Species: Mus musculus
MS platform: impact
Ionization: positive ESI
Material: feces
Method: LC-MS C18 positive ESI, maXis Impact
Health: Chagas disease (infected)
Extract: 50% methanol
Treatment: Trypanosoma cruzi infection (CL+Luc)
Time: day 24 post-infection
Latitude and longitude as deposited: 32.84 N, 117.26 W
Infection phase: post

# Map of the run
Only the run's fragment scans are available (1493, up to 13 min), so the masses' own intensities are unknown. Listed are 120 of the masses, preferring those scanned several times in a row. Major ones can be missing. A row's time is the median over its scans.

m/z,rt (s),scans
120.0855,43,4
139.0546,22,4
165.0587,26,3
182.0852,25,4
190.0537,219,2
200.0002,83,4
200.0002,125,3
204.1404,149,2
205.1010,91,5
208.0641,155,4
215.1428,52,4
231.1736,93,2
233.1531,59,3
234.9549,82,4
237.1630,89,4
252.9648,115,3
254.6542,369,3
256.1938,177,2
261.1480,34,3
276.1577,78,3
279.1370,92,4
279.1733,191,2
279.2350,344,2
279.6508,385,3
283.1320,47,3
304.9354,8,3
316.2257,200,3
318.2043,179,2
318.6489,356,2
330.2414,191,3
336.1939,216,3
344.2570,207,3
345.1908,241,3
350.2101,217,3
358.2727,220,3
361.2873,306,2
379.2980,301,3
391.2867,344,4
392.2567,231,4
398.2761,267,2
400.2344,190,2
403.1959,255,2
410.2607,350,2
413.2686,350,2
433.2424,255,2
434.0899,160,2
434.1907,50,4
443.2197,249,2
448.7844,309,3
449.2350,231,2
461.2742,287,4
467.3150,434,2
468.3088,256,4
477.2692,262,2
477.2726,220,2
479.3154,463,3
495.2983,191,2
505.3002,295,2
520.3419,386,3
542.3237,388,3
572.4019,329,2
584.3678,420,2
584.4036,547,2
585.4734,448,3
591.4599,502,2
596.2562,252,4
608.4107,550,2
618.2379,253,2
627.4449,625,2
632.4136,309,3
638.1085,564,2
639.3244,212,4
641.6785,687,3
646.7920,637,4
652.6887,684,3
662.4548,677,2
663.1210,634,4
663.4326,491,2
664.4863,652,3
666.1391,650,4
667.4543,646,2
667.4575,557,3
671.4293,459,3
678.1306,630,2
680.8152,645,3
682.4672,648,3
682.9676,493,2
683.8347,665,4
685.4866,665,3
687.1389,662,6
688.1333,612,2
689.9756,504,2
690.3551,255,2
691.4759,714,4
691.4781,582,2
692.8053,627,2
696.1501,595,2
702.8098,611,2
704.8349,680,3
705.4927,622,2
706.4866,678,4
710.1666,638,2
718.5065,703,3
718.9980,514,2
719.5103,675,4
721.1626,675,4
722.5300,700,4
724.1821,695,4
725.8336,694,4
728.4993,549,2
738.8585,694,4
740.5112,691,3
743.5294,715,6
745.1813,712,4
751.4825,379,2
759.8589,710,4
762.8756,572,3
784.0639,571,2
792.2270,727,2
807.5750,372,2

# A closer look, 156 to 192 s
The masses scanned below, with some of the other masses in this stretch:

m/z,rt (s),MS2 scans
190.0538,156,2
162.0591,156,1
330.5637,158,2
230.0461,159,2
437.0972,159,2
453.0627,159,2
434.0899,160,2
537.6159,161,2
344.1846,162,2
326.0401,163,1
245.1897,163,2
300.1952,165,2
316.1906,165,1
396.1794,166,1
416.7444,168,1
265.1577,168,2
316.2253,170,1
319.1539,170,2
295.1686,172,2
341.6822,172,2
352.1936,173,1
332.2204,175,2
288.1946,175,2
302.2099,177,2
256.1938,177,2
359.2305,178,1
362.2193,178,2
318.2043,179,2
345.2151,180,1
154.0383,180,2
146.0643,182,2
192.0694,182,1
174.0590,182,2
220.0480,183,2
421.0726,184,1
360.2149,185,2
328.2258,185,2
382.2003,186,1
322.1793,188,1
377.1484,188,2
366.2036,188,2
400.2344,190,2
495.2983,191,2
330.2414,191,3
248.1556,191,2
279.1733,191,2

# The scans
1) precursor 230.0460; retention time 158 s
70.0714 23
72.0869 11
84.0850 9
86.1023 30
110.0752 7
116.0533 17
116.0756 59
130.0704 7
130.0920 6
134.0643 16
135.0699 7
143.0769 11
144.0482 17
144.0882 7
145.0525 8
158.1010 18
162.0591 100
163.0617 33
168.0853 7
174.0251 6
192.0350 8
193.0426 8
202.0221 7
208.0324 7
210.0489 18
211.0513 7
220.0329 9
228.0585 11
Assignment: Tentative composition C7H13NNaO4S+. This ion alone may not settle the call.

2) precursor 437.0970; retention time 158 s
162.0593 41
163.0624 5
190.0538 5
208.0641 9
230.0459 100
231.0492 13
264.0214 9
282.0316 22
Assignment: Tentative composition C20H18N2NaO8+. (p = 0.87).
Peak formulas, by exact mass: 230.0459 C12H8NO4+

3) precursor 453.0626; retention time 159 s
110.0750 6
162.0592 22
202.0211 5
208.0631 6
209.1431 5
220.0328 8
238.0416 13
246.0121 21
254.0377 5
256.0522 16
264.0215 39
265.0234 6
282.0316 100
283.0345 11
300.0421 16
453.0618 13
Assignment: Candidate ion formulas, none certain: C18H17N2O10S+, score 0.21.

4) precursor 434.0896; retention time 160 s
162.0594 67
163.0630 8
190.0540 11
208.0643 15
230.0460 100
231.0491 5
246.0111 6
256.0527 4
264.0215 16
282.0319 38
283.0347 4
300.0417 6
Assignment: Candidate ion formulas, none certain: C15H20N3O10S+, score 0.29.

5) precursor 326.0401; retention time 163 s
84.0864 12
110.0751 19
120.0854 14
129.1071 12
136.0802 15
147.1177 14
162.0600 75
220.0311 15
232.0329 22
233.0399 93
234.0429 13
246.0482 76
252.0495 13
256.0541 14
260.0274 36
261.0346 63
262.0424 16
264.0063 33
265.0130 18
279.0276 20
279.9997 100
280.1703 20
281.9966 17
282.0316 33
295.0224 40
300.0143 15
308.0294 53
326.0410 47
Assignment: Ion formula C11H12N5O3S2+; adduct and structure open.

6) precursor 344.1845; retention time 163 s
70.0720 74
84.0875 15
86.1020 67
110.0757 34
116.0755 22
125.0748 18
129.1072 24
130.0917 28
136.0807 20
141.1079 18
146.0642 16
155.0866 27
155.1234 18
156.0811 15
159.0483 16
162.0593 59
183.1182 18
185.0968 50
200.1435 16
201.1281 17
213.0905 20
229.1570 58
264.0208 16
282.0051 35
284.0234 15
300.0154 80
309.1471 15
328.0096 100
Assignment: Tentative composition C15H26N3O6+. This spectrum alone may not be enough to confirm it. Some main peaks are unassigned, so the spectrum may be mixed.

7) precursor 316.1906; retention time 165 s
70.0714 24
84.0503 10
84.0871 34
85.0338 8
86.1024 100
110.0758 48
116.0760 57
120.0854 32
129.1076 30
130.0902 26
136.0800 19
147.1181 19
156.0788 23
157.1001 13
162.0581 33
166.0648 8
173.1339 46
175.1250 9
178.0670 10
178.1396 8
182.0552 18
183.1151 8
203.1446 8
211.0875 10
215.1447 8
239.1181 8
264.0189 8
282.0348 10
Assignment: Unknown.

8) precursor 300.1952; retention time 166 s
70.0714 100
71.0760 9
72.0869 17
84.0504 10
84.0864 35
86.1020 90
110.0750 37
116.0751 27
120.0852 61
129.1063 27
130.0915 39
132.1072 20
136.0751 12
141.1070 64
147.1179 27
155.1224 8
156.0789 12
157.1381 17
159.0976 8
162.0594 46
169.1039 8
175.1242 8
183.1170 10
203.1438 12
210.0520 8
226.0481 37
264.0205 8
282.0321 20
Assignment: Tentative composition C14H26N3O4+. This scan alone may not settle the call. Some main peaks are unassigned, so the spectrum may be mixed.

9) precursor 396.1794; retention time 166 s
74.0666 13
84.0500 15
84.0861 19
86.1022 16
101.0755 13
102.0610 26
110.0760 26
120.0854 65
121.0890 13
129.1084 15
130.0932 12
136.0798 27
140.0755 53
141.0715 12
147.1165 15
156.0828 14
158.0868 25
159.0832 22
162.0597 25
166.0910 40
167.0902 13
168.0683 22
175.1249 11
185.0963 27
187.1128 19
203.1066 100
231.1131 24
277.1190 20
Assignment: Ion C18H26N3O7+, likely [M+H]+ of C18H25N3O7; structure open.

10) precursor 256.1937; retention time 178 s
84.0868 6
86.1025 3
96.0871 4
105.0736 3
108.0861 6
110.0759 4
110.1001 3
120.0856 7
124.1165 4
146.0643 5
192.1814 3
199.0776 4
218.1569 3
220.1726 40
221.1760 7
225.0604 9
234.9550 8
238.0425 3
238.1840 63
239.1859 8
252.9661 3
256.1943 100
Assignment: Ion formula C14H26NO3+; adduct and structure open. This scan alone may not settle the call.

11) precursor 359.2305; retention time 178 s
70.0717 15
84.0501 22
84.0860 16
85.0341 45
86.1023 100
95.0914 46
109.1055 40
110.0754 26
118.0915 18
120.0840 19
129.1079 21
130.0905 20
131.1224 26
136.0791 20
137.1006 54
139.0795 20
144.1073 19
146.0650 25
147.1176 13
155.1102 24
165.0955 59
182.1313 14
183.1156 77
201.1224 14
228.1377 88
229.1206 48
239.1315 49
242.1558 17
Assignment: Ion formula C16H31N4O5+; adduct and structure open. This scan alone may not settle the call. Some main peaks are unassigned, so the spectrum may be mixed.

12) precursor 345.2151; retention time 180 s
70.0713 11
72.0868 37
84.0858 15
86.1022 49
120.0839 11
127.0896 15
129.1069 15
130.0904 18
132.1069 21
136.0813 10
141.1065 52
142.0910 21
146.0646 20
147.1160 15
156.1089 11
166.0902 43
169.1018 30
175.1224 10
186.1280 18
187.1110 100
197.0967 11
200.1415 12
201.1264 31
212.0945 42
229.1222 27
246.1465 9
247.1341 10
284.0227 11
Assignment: Ion formula C15H29N4O5+; adduct and structure open. This scan alone may not settle the call. Some main peaks are unassigned, so the spectrum may be mixed.

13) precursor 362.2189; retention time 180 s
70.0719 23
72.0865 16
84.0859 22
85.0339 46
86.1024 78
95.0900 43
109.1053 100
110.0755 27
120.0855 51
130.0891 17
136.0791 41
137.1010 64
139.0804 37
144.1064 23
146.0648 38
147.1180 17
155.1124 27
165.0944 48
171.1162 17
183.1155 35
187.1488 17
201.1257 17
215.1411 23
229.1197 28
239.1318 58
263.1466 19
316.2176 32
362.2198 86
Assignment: Tentative composition C17H32NO7+. This scan alone may not settle the call. Some main peaks are unassigned, so the spectrum may be mixed.

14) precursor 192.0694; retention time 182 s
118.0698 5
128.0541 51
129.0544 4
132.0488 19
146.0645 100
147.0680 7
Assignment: [M+H]+ of C7H13NO3S; best candidate, uncertain: N-acetyl-dl-methionine, CSCCC(NC(C)=O)C(=O)O. (p = 0.52). Likely class: Carboxylic acids and derivatives.
Peak formulas, by exact mass: 118.0698 C5H12NS+ | 128.0541 C6H10NS+ | 129.0544 C6H9O3+ | 132.0488 C5H10NOS+ | 146.0645 C6H12NOS+
Structure candidates for C7H13NO3S [M+H]+, most likely first: N-acetyl-dl-methionine, CSCCC(NC(C)=O)C(=O)O: 52% | CC(=O)CNC(CCS)C(=O)O: 5% | none of these: 43%

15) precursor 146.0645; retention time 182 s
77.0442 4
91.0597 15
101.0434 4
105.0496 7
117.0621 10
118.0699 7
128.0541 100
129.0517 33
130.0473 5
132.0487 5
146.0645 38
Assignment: Ion C6H12NOS+, likely [M+H]+ of C6H11NOS; structure open. This scan alone may not settle the call. (p = 0.82).
Peak formulas, by exact mass: 101.0434 C5H9S+ | 118.0699 C5H12NS+ | 128.0541 C6H10NS+ | 132.0487 C5H10NOS+ | 146.0645 C6H12NOS+ precursor

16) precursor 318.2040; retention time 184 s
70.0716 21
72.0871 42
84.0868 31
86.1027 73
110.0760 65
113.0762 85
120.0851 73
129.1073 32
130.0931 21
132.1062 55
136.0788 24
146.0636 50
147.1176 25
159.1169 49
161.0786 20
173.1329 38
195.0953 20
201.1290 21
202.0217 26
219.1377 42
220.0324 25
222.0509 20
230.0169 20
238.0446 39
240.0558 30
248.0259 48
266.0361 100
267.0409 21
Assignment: Tentative composition C14H28N3O5+. This scan alone may not settle the call. Some main peaks are unassigned, so the spectrum may be mixed.

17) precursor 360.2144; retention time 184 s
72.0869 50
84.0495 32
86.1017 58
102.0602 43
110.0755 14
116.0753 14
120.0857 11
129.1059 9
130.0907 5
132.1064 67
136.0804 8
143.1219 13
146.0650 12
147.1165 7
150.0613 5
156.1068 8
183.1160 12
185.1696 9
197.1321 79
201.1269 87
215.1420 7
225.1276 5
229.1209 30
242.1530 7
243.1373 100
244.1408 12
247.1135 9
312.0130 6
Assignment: Ion C16H30N3O6+, likely [M+H]+ of C16H29N3O6; structure open.

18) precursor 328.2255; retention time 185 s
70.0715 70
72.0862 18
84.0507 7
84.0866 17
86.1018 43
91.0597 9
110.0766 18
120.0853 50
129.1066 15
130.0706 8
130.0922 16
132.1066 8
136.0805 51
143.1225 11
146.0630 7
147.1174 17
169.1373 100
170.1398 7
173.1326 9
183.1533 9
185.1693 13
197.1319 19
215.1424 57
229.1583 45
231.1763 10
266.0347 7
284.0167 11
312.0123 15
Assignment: Ion formula C16H30N3O4+; adduct and structure open. This scan alone may not settle the call. Some main peaks are unassigned, so the spectrum may be mixed.

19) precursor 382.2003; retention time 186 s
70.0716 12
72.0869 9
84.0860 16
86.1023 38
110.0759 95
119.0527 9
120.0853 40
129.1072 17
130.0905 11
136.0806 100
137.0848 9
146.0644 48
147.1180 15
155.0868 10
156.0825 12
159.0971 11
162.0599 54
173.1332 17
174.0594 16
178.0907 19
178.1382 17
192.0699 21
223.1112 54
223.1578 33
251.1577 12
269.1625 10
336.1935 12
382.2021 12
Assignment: Tentative composition C16H29N3NaO6+. This ion alone may not settle the call.

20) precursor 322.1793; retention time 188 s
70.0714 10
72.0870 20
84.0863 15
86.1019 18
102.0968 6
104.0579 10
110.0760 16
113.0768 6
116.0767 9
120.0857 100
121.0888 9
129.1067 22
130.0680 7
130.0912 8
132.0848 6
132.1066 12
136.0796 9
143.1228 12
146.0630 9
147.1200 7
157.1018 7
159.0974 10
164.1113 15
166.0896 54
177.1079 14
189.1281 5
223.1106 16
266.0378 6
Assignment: Tentative composition C16H24N3O4+. This scan alone may not settle the call. Some main peaks are unassigned, so the spectrum may be mixed.

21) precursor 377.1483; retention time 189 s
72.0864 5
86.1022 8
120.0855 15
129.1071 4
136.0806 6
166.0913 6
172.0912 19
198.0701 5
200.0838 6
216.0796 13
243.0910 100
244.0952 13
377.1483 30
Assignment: [M+H]+ of C17H20N4O6; best candidate, uncertain: Riboflavin, Cc1cc2nc3c(=O)[nH]c(=O)nc-3n(CC(O)C(O)C(O)CO)c2cc1C. This scan alone may not settle the call. (p = 0.52).
Peak formulas, by exact mass: 200.0838 C11H10N3O+ | 377.1483 C17H21N4O6+ precursor
Structure candidates for C17H20N4O6 [M+H]+, most likely first: Riboflavin, Cc1cc2nc3c(=O)[nH]c(=O)nc-3n(CC(O)C(O)C(O)CO)c2cc1C: 52% | Cc1ccc2c(nc3c(=O)[nH]c(=O)nc-3n2CC(O)C(O)C(O)CO)c1C: 9% | none of these: 39%

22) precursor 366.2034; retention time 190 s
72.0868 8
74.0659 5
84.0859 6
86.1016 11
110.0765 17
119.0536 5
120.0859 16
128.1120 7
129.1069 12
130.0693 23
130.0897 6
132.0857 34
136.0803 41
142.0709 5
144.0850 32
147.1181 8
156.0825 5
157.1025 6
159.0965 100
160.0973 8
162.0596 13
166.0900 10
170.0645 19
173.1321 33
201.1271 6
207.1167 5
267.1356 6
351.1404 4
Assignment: Tentative composition C18H28N3O5+.

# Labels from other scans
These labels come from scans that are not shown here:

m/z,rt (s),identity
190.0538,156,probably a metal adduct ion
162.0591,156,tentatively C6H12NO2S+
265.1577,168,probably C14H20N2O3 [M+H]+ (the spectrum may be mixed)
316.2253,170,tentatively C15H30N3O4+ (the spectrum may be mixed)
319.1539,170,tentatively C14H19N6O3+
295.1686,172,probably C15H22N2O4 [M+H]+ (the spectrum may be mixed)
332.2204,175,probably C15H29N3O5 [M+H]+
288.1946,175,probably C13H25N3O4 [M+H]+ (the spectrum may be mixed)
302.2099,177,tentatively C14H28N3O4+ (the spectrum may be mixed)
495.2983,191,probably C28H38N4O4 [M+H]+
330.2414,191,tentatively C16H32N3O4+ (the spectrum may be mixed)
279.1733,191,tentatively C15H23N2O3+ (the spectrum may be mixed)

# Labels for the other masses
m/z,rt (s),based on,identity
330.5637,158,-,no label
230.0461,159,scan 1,tentatively C7H13NNaO4S+
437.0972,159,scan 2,tentatively C20H18N2NaO8+
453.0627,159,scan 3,no label
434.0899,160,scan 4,no label
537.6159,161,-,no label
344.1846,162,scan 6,tentatively C15H26N3O6+ (the spectrum may be mixed)
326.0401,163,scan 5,probably C11H12N5O3S2+
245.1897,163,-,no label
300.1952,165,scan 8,tentatively C14H26N3O4+ (the spectrum may be mixed)
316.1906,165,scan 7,no label
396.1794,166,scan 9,probably C18H25N3O7 [M+H]+
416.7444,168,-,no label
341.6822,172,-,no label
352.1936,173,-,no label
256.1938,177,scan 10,probably C14H26NO3+
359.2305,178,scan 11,probably C16H31N4O5+ (the spectrum may be mixed)
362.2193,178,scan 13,tentatively C17H32NO7+ (the spectrum may be mixed)
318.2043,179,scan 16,tentatively C14H28N3O5+ (the spectrum may be mixed)
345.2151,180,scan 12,probably C15H29N4O5+ (the spectrum may be mixed)
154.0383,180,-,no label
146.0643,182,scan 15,probably C6H11NOS [M+H]+
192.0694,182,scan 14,"tentatively N-acetyl-dl-methionine, C7H13NO3S [M+H]+"
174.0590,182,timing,probably [M+H-H2O]+ of the molecule that gives 192.0694 (tentatively N-acetyl-dl-methionine)
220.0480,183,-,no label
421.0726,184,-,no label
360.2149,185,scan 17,probably C16H29N3O6 [M+H]+
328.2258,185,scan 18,probably C16H30N3O4+ (the spectrum may be mixed)
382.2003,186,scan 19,tentatively C16H29N3NaO6+
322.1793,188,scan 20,tentatively C16H24N3O4+ (the spectrum may be mixed)
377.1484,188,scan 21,"tentatively Riboflavin, C17H20N4O6 [M+H]+"
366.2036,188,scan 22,tentatively C18H28N3O5+
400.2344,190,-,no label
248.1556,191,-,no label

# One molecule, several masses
- At 182 s, 2 masses probably come from one molecule, tentatively N-acetyl-dl-methionine (C7H13NO3S): 192.0694 [M+H]+ and 174.0590 [M+H-H2O]+.